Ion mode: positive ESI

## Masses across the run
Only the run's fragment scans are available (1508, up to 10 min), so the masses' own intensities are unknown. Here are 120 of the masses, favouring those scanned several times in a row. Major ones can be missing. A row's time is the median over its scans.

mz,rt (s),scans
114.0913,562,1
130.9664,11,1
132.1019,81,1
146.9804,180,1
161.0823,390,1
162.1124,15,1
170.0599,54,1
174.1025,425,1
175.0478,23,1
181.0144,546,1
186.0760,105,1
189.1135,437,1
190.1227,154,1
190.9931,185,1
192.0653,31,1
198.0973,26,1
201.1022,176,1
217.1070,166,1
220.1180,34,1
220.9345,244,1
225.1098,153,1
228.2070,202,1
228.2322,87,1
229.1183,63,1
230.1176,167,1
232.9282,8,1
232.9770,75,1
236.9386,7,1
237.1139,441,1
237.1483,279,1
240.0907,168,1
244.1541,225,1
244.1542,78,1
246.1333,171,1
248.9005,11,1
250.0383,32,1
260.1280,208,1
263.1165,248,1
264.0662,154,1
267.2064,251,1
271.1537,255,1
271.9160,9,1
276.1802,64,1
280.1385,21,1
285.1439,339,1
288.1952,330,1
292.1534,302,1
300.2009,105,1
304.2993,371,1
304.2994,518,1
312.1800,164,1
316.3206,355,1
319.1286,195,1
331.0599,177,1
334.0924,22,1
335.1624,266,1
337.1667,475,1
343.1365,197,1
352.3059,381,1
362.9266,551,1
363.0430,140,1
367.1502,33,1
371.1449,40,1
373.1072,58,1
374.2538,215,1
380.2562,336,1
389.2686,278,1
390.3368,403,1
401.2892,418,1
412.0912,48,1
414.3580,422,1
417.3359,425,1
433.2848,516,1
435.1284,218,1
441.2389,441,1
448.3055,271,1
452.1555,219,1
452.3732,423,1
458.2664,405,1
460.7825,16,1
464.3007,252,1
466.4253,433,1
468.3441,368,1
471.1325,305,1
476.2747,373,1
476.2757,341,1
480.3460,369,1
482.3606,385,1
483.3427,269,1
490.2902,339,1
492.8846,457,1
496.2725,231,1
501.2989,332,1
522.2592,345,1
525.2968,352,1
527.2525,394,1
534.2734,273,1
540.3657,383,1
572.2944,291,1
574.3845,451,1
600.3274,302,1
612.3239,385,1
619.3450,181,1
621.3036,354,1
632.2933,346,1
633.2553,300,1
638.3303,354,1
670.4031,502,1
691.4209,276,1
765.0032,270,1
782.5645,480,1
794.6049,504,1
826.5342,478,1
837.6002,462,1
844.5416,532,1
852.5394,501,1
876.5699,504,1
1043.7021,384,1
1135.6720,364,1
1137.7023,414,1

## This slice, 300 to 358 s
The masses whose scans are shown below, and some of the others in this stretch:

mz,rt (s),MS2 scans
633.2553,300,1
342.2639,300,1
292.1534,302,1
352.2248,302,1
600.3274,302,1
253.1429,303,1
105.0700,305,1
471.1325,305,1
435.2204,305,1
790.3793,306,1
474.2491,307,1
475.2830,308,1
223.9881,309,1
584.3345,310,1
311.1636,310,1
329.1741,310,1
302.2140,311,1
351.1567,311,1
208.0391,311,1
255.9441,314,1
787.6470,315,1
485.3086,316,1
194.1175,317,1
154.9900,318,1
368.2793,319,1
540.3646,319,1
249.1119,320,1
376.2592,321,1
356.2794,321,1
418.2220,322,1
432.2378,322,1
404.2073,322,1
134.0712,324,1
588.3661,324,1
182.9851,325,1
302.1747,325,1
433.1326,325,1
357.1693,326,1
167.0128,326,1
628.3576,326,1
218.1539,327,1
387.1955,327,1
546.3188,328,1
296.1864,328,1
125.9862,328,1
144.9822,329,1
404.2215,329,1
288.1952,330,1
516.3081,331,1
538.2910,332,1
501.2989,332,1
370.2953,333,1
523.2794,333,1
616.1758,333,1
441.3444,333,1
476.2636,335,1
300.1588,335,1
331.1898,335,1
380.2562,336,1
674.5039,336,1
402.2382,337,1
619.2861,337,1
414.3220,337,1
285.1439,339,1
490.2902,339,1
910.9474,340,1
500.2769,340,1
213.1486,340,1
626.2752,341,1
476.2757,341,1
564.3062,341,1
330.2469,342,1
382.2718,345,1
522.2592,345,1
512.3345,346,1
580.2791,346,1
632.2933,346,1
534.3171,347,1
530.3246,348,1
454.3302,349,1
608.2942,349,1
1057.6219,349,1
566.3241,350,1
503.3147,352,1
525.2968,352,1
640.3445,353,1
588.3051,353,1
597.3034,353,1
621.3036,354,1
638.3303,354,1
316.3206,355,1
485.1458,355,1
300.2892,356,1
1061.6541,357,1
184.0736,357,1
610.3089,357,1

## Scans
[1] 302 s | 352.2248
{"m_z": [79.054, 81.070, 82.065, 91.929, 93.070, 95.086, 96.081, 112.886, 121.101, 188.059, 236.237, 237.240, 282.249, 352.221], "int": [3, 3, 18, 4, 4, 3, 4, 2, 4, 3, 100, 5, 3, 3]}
Ion formula C16H35NO5P+; adduct and structure open. Some main peaks are unassigned, so the spectrum may be mixed.

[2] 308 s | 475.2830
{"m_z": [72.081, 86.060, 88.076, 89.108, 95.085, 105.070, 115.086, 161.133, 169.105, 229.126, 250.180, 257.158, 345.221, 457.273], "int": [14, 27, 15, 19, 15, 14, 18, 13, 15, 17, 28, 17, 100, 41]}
Ion C23H43N2O6S+, likely [M+H]+ of C23H42N2O6S; structure open.
Fragment ions: m/z 457.273 C23H41N2O5S+; m/z 345.221 C17H33N2O3S+; m/z 257.158 C14H25O2S+; m/z 250.180 C15H24NO2+; m/z 229.126 C12H21O2S+; m/z 169.105 C10H17S+; m/z 161.133 C12H17+; m/z 115.086 C5H11N2O+; m/z 105.070 C8H9+; m/z 95.085 C7H11+; m/z 89.108 C4H13N2+; m/z 88.076 C4H10NO+; m/z 86.060 C4H8NO+; m/z 72.081 C4H10N+

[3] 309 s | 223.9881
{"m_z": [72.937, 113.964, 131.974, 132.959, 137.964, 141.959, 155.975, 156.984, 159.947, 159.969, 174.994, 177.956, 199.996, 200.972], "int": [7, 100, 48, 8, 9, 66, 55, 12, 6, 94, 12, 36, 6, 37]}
Reads as inorganic or metal-containing ion.

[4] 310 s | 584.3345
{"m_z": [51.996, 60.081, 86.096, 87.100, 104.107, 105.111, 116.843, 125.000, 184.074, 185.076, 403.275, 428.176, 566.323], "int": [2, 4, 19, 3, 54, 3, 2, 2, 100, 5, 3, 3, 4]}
Tentatively the lipid LPC 22:6;O (C30H50NO8P, [M+H]+).
Fragment ions: m/z 184.074 C5H15NO4P+; m/z 104.107 C5H14NO+; m/z 86.096 C5H12N+; m/z 60.081 C3H10N+

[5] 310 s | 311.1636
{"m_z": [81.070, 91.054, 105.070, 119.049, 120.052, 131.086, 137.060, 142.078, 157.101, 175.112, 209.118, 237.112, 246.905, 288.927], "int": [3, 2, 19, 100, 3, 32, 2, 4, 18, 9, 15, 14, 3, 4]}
Best ion formula, uncertain: C20H23O3+. This scan alone may not settle the call.
Fragment ions: m/z 209.118 C12H17O3+; m/z 175.112 C12H15O+; m/z 157.101 C12H13+; m/z 131.086 C10H11+; m/z 119.049 C8H7O+; m/z 105.070 C8H9+

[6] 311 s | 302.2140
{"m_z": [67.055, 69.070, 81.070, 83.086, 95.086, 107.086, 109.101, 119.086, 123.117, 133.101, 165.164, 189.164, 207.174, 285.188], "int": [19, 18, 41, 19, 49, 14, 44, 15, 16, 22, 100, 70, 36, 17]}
Best ion formula, uncertain: C16H32NO2S+.
Fragment ions: m/z 285.188 C16H29O2S+; m/z 207.174 C14H23O+; m/z 189.164 C14H21+; m/z 165.164 C12H21+; m/z 133.101 C10H13+; m/z 123.117 C9H15+; m/z 119.086 C9H11+; m/z 109.101 C8H13+; m/z 107.086 C8H11+; m/z 95.086 C7H11+; m/z 83.086 C6H11+; m/z 81.070 C6H9+; m/z 69.070 C5H9+; m/z 67.055 C5H7+

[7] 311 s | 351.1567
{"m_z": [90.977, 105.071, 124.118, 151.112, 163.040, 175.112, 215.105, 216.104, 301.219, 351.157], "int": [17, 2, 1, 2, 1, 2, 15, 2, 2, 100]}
Best ion formula, uncertain: C20H24NaO4+. This scan alone may not settle the call.

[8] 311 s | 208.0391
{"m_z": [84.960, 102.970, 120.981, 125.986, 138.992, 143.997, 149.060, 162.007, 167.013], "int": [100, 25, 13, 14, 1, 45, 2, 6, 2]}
Likely calcium adduct ion: CaC7H10N3O2+.

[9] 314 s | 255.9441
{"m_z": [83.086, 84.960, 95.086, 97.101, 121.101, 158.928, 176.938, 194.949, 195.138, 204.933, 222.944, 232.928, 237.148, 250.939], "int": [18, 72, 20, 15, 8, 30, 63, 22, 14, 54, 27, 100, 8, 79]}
Reads as inorganic or metal-containing ion.

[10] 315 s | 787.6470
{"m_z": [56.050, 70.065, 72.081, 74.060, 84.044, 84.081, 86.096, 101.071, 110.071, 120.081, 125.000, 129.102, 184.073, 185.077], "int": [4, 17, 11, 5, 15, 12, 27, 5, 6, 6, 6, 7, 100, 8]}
Fragments with one fitting formula: 129.102 C6H13N2O+, 120.081 C8H10N+, 110.071 C5H8N3+, 86.096 C5H12N+, 84.081 C5H10N+, 84.044 C4H6NO+, 72.081 C4H10N+, 70.065 C4H8N+.

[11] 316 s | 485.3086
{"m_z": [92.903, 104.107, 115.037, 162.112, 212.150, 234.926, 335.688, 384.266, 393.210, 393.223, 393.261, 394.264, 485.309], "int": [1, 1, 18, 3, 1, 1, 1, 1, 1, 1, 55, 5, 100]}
Best ion formula, uncertain: C24H46NaO8+. This scan alone may not settle the call.
Fragment ions: m/z 485.309 precursor; m/z 393.261 C21H38NaO5+; m/z 115.037 C3H8NaO3+

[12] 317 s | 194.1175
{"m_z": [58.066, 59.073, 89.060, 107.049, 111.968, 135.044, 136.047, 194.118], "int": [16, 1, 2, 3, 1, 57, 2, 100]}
Tentatively (4-carboxyphenyl)methyl-trimethylazanium, C[N+](C)(C)Cc1ccc(C(=O)O)cc1 (C11H16NO2, [M]+).
Possible structures for C11H16NO2 [M]+ (probability): 0.58 (4-carboxyphenyl)methyl-trimethylazanium, C[N+](C)(C)Cc1ccc(C(=O)O)cc1; 0.06 (3-carboxyphenyl)methyl-trimethylazanium, C[N+](C)(C)Cc1cccc(C(=O)O)c1; 0.36 other
Fragment ions: m/z 194.118 precursor; m/z 135.044 C8H7O2+; m/z 107.049 C7H7O+; m/z 58.066 C3H8N+

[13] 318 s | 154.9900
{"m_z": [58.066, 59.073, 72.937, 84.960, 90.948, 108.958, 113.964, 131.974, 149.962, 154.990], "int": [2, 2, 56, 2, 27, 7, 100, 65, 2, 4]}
Reads as inorganic or metal-containing ion.

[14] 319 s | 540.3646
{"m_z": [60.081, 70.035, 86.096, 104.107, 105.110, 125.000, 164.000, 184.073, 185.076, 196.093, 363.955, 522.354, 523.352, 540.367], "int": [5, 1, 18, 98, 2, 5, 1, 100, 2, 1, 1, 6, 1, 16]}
Ion C26H55NO8P+, likely [M+H]+ of C26H54NO8P; structure open. Likely class: Glycerophospholipids.
Fragment ions: m/z 540.367 precursor; m/z 522.354 C26H53NO7P+; m/z 184.073 C5H15NO4P+; m/z 125.000 C2H6O4P+; m/z 104.107 C5H14NO+; m/z 86.096 C5H12N+; m/z 60.081 C3H10N+

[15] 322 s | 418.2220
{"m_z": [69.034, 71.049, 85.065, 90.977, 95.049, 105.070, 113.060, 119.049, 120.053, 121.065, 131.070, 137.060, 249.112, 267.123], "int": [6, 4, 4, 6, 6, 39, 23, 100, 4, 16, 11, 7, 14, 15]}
Ion C23H32NO6+, likely [M+NH4]+ of C23H28O6; structure open.
Fragment ions: m/z 267.123 C14H19O5+; m/z 249.112 C14H17O4+; m/z 137.060 C8H9O2+; m/z 131.070 C6H11O3+; m/z 121.065 C8H9O+; m/z 119.049 C8H7O+; m/z 113.060 C6H9O2+; m/z 105.070 C8H9+; m/z 95.049 C6H7O+; m/z 71.049 C4H7O+; m/z 69.034 C4H5O+

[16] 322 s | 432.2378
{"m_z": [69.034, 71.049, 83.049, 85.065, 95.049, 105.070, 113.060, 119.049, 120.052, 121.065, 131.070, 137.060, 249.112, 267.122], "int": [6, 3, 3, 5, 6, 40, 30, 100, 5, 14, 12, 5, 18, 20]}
Ion C24H34NO6+, likely [M+NH4]+ of C24H30O6; structure open.
Fragment ions: m/z 267.122 C14H19O5+; m/z 249.112 C14H17O4+; m/z 137.060 C8H9O2+; m/z 131.070 C6H11O3+; m/z 121.065 C8H9O+; m/z 119.049 C8H7O+; m/z 113.060 C6H9O2+; m/z 105.070 C8H9+; m/z 95.049 C6H7O+; m/z 85.065 C5H9O+; m/z 69.034 C4H5O+

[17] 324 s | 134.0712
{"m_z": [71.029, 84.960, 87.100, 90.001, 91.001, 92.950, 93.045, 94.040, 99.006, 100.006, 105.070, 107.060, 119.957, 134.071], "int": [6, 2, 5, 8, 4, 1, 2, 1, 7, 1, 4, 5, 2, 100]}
Ion C7H8N3+, likely [M+H]+ of C7H7N3; structure open.

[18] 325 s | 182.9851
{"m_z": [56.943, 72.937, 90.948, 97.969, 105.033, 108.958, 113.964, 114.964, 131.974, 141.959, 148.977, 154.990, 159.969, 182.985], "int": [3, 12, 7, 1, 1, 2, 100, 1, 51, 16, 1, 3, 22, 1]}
Reads as inorganic or metal-containing ion.

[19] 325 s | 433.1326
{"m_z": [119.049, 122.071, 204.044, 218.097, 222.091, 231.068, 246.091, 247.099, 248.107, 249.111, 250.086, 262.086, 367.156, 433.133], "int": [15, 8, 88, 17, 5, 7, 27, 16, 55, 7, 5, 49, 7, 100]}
Formula candidates: C23H21N4O3S+ 0.56. Under C23H21N4O3S+: fragments: 367.156 C23H19N4O+, 262.086 C17H12NO2+, 250.086 C16H12NO2+, 122.071 C6H8N3+, 119.049 C8H7O+.

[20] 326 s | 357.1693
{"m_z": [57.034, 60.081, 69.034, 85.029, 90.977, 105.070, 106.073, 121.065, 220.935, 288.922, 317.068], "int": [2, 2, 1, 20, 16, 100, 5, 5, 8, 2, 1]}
Ion C21H25O5+, likely [M+H]+ of C21H24O5; structure open.
Possible structures for C21H24O5 [M+H]+ (probability): 0.14 Cc1ccc(C2OC(CO)C3OC(c4ccc(C)cc4)OCC3O2)cc1 (in silico); 0.86 other
Fragment ions: m/z 121.065 C8H9O+; m/z 105.070 C8H9+; m/z 85.029 C4H5O2+

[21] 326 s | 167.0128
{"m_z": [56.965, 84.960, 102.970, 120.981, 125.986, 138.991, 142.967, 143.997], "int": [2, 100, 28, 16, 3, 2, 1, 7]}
Reads as inorganic or metal-containing ion.

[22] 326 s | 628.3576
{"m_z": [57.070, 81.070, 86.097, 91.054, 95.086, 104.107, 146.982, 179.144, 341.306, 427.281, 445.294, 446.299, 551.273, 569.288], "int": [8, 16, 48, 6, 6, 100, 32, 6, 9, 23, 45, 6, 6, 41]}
Tentatively the lipid PC 22:2;O (C30H56NO9P, [M+Na]+).
Fragment ions: m/z 341.306 C21H41O3+; m/z 179.144 C12H19O+; m/z 146.982 C2H5NaO4P+; m/z 104.107 C5H14NO+; m/z 95.086 C7H11+; m/z 91.054 C7H7+; m/z 86.097 C5H12N+; m/z 81.070 C6H9+; m/z 57.070 C4H9+

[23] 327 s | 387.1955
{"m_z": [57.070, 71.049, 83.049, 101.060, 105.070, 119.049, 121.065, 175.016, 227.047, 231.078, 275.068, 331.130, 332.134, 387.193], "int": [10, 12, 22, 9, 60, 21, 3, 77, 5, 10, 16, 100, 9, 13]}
Fragments with one fitting formula: 105.070 C8H9+, 101.060 C5H9O2+, 83.049 C5H7O+, 71.049 C4H7O+, 57.070 C4H9+.

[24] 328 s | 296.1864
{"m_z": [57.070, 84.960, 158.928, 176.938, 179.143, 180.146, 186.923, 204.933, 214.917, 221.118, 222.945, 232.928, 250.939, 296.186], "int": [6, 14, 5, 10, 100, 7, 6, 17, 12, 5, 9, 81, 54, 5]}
Best ion formula, uncertain: C16H26NO4+. Some main peaks are unassigned, so the spectrum may be mixed.

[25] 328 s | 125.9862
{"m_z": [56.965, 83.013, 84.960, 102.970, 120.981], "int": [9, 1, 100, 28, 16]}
Likely calcium adduct ion: CaC3H4NO2+.

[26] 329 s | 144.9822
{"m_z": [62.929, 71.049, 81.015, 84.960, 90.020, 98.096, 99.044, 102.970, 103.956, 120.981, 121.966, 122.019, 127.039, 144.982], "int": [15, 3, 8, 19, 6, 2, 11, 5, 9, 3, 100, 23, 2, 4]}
Reads as inorganic or metal-containing ion.

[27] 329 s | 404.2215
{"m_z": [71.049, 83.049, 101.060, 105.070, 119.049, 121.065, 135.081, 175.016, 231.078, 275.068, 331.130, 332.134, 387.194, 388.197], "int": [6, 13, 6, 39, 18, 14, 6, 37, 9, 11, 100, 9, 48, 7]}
Reads as metal adduct ion.

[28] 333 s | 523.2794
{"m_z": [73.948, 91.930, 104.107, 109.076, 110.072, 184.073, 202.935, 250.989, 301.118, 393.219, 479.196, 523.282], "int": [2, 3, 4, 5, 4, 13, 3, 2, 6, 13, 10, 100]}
Fragments with one fitting formula: 110.072 C5H8N3+, 109.076 C6H9N2+, 104.107 C5H14NO+.

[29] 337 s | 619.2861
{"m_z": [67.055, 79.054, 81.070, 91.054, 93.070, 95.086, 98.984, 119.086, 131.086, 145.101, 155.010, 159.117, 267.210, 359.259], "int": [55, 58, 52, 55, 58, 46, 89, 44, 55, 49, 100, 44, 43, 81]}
Likely the lipid LPI 20:5 (C29H47O12P, [M+H]+).
Fragment ions: m/z 359.259 C23H35O3+; m/z 159.117 C12H15+; m/z 155.010 C3H8O5P+; m/z 145.101 C11H13+; m/z 131.086 C10H11+; m/z 119.086 C9H11+; m/z 98.984 H4O4P+; m/z 95.086 C7H11+; m/z 93.070 C7H9+; m/z 91.054 C7H7+; m/z 81.070 C6H9+; m/z 79.054 C6H7+; m/z 67.055 C5H7+

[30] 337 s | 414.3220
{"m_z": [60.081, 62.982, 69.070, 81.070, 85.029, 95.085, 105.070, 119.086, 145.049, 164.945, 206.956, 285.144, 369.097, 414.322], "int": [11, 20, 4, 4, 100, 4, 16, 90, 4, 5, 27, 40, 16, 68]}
acylcarnitine; CAR 16:1;O; C23H43NO5; [M+H]+. The places of the oxygens and of any double bond are not determined.
Fragment ions: m/z 414.322 precursor; m/z 145.049 C6H9O4+; m/z 119.086 C9H11+; m/z 105.070 C8H9+; m/z 85.029 C4H5O2+; m/z 69.070 C5H9+; m/z 60.081 C3H10N+

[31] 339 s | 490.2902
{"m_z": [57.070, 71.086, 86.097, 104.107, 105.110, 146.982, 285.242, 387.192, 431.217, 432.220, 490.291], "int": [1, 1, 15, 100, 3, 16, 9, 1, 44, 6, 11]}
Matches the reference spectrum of LPC 14:0: C22H46NO7P, ion [M+Na]+. Class: lysophosphatidylcholine.
Fragment ions: m/z 490.291 precursor; m/z 431.217 C19H37NaO7P+; m/z 387.192 C17H33NaO6P+; m/z 285.242 C17H33O3+; m/z 146.982 C2H5NaO4P+; m/z 104.107 C5H14NO+; m/z 86.097 C5H12N+

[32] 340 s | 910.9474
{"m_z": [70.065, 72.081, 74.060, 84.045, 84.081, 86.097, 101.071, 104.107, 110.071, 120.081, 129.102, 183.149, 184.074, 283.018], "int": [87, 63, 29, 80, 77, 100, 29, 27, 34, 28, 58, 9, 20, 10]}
Fragments with one fitting formula: 129.102 C6H13N2O+, 120.081 C8H10N+, 110.071 C5H8N3+, 104.107 C5H14NO+, 101.071 C4H9N2O+, 86.097 C5H12N+, 84.081 C5H10N+, 84.045 C4H6NO+, 74.060 C3H8NO+, 72.081 C4H10N+, 70.065 C4H8N+.

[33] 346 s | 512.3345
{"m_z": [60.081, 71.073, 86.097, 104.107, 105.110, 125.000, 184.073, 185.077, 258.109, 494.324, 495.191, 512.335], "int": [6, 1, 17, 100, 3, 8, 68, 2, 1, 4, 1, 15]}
Tentatively the lipid LPC 16:0;O (C24H50NO8P, [M+H]+).
Fragment ions: m/z 512.335 precursor; m/z 494.324 C24H49NO7P+; m/z 184.073 C5H15NO4P+; m/z 125.000 C2H6O4P+; m/z 104.107 C5H14NO+; m/z 86.097 C5H12N+; m/z 60.081 C3H10N+

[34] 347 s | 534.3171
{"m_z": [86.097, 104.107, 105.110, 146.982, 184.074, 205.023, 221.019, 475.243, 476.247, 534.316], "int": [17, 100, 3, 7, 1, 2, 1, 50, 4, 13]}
Appears at about the same time as scan 33, and the two masses fit one molecule, C24H50NO8P, as [M+H]+ there and [M+Na]+ here. Tentatively the lipid LPC 16:0;O (C24H50NO8P, [M+Na]+).
Fragment ions: m/z 534.316 precursor; m/z 475.243 C21H41NaO8P+; m/z 146.982 C2H5NaO4P+; m/z 104.107 C5H14NO+; m/z 86.097 C5H12N+

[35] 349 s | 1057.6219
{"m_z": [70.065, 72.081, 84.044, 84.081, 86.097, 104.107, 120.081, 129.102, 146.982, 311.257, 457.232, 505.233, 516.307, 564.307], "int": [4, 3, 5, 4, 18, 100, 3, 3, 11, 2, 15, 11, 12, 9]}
Likely the lipid LPC 18:3 (C26H48NO7P, [2M+Na]+). Another ion of the same compound would help confirm this.
Fragment ions: m/z 516.307 C24H48NNaO7P+; m/z 146.982 C2H5NaO4P+; m/z 104.107 C5H14NO+; m/z 86.097 C5H12N+; m/z 84.081 C5H10N+; m/z 84.044 C4H6NO+; m/z 70.065 C4H8N+

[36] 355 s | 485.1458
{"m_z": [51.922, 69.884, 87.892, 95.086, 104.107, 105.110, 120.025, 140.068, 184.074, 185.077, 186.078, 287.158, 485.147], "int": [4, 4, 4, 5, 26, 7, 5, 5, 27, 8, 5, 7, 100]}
Fragments with one fitting formula: 104.107 C5H14NO+, 95.086 C7H11+.

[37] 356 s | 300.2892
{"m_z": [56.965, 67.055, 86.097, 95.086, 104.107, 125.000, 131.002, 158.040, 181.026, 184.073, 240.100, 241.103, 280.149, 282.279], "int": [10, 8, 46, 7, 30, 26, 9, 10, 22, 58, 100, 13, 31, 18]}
Mass differences fit H2O to 282.279. Fragments with one fitting formula: 104.107 C5H14NO+, 95.086 C7H11+, 86.097 C5H12N+, 67.055 C5H7+.

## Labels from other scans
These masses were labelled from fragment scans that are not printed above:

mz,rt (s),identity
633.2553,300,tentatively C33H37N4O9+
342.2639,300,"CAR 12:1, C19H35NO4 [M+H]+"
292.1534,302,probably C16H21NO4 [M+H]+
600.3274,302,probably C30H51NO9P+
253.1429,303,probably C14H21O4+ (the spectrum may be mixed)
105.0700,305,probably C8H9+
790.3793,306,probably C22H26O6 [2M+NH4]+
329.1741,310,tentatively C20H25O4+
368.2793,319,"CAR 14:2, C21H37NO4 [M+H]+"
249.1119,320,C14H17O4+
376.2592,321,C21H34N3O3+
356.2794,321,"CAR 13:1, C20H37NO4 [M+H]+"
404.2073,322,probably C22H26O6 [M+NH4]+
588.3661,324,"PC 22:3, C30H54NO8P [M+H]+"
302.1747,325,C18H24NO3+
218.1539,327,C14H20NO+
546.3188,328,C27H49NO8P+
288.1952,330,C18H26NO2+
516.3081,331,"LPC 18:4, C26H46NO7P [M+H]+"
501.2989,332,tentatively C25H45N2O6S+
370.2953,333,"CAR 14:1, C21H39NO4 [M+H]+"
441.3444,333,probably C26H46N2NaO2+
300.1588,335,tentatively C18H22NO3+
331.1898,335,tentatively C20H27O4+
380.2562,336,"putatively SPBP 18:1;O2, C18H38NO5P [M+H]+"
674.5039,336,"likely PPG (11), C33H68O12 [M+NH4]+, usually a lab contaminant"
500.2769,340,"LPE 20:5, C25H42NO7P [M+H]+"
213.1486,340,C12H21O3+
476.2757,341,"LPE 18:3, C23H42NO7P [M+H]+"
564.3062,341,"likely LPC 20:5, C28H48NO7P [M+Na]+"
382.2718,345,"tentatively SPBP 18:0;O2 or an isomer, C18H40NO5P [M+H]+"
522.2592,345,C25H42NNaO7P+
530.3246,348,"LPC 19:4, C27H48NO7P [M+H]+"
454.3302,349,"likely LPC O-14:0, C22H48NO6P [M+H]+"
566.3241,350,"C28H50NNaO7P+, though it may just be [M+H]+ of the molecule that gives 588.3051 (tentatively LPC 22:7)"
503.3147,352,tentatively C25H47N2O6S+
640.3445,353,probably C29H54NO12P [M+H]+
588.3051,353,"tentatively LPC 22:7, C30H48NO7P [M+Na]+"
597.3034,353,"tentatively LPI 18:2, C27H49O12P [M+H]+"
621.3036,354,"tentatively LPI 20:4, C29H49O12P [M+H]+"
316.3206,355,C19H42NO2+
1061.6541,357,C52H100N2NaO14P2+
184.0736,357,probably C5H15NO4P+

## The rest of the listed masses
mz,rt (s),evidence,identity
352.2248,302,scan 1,probably C16H35NO5P+ (the spectrum may be mixed)
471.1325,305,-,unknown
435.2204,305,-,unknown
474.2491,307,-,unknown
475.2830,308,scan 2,probably C23H42N2O6S [M+H]+
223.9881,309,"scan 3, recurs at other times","probably an inorganic or metal-containing ion (perhaps background, or a peak's tail)"
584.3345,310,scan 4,"tentatively LPC 22:6;O, C30H50NO8P [M+H]+"
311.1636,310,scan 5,tentatively C20H23O3+
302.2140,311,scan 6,tentatively C16H32NO2S+
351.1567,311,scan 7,tentatively C20H24NaO4+
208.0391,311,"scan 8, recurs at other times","probably a calcium adduct ion (perhaps background, or a peak's tail)"
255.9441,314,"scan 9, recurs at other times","probably an inorganic or metal-containing ion (perhaps background, or a peak's tail)"
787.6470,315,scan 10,unknown
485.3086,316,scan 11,tentatively C24H46NaO8+
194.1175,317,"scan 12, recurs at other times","tentatively (4-carboxyphenyl)methyl-trimethylazanium, C11H16NO2 [M]+, usually a lab contaminant (perhaps background, or a peak's tail)"
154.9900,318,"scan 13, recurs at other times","probably an inorganic or metal-containing ion (perhaps background, or a peak's tail)"
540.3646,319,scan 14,probably C26H54NO8P [M+H]+
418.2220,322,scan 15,probably C23H28O6 [M+NH4]+
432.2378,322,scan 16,probably C24H30O6 [M+NH4]+
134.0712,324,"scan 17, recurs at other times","probably C7H7N3 [M+H]+ (perhaps background, or a peak's tail)"
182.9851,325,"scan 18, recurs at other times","probably an inorganic or metal-containing ion (perhaps background, or a peak's tail)"
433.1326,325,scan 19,unknown
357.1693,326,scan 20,probably C21H24O5 [M+H]+
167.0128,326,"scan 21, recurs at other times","probably an inorganic or metal-containing ion (perhaps background, or a peak's tail)"
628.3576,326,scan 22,"tentatively PC 22:2;O, C30H56NO9P [M+Na]+"
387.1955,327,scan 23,unknown
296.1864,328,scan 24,tentatively C16H26NO4+ (the spectrum may be mixed)
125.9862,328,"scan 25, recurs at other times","probably a calcium adduct ion (perhaps background, or a peak's tail)"
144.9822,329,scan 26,probably an inorganic or metal-containing ion
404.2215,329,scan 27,probably a metal adduct ion
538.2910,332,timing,probably [M+Na]+ of the molecule that gives 516.3081 (LPC 18:4)
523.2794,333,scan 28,unknown
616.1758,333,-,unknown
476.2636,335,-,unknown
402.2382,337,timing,probably [M+Na]+ of the molecule that gives 380.2562 (putatively SPBP 18:1;O2)
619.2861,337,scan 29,"likely LPI 20:5, C29H47O12P [M+H]+"
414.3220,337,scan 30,"CAR 16:1;O, C23H43NO5 [M+H]+"
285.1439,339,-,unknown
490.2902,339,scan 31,"putatively LPC 14:0, C22H46NO7P [M+Na]+"
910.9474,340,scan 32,unknown
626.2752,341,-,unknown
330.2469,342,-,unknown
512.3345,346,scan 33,"tentatively LPC 16:0;O, C24H50NO8P [M+H]+"
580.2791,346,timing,probably [M+K]+ of the molecule that gives 564.3062 (likely LPC 20:5)
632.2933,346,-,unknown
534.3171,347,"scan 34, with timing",probably [M+Na]+ of the molecule that gives 512.3345 (tentatively LPC 16:0;O)
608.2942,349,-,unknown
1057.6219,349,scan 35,"likely LPC 18:3, C26H48NO7P [2M+Na]+"
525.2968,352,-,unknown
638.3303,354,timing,probably [M+NH4]+ of the molecule that gives 621.3036 (tentatively LPI 20:4)
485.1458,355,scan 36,unknown
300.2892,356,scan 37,unknown
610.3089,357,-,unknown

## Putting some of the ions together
- At 331 s, 2 masses probably come from one molecule, LPC 18:4 (C26H46NO7P): 516.3081 [M+H]+ and 538.2910 [M+Na]+.
- At 336 s, 2 masses probably come from one molecule, putatively SPBP 18:1;O2 (C18H38NO5P): 380.2562 [M+H]+ and 402.2382 [M+Na]+.
- At 341 s, 2 masses probably come from one molecule, likely LPC 20:5 (C28H48NO7P): 564.3062 [M+Na]+ and 580.2791 [M+K]+.
- At 346 s, 2 masses probably come from one molecule, tentatively LPC 16:0;O (C24H50NO8P): 512.3345 [M+H]+ and 534.3171 [M+Na]+.
- At 354 s, 2 masses probably come from one molecule, tentatively LPI 20:4 (C29H49O12P): 621.3036 [M+H]+ and 638.3303 [M+NH4]+.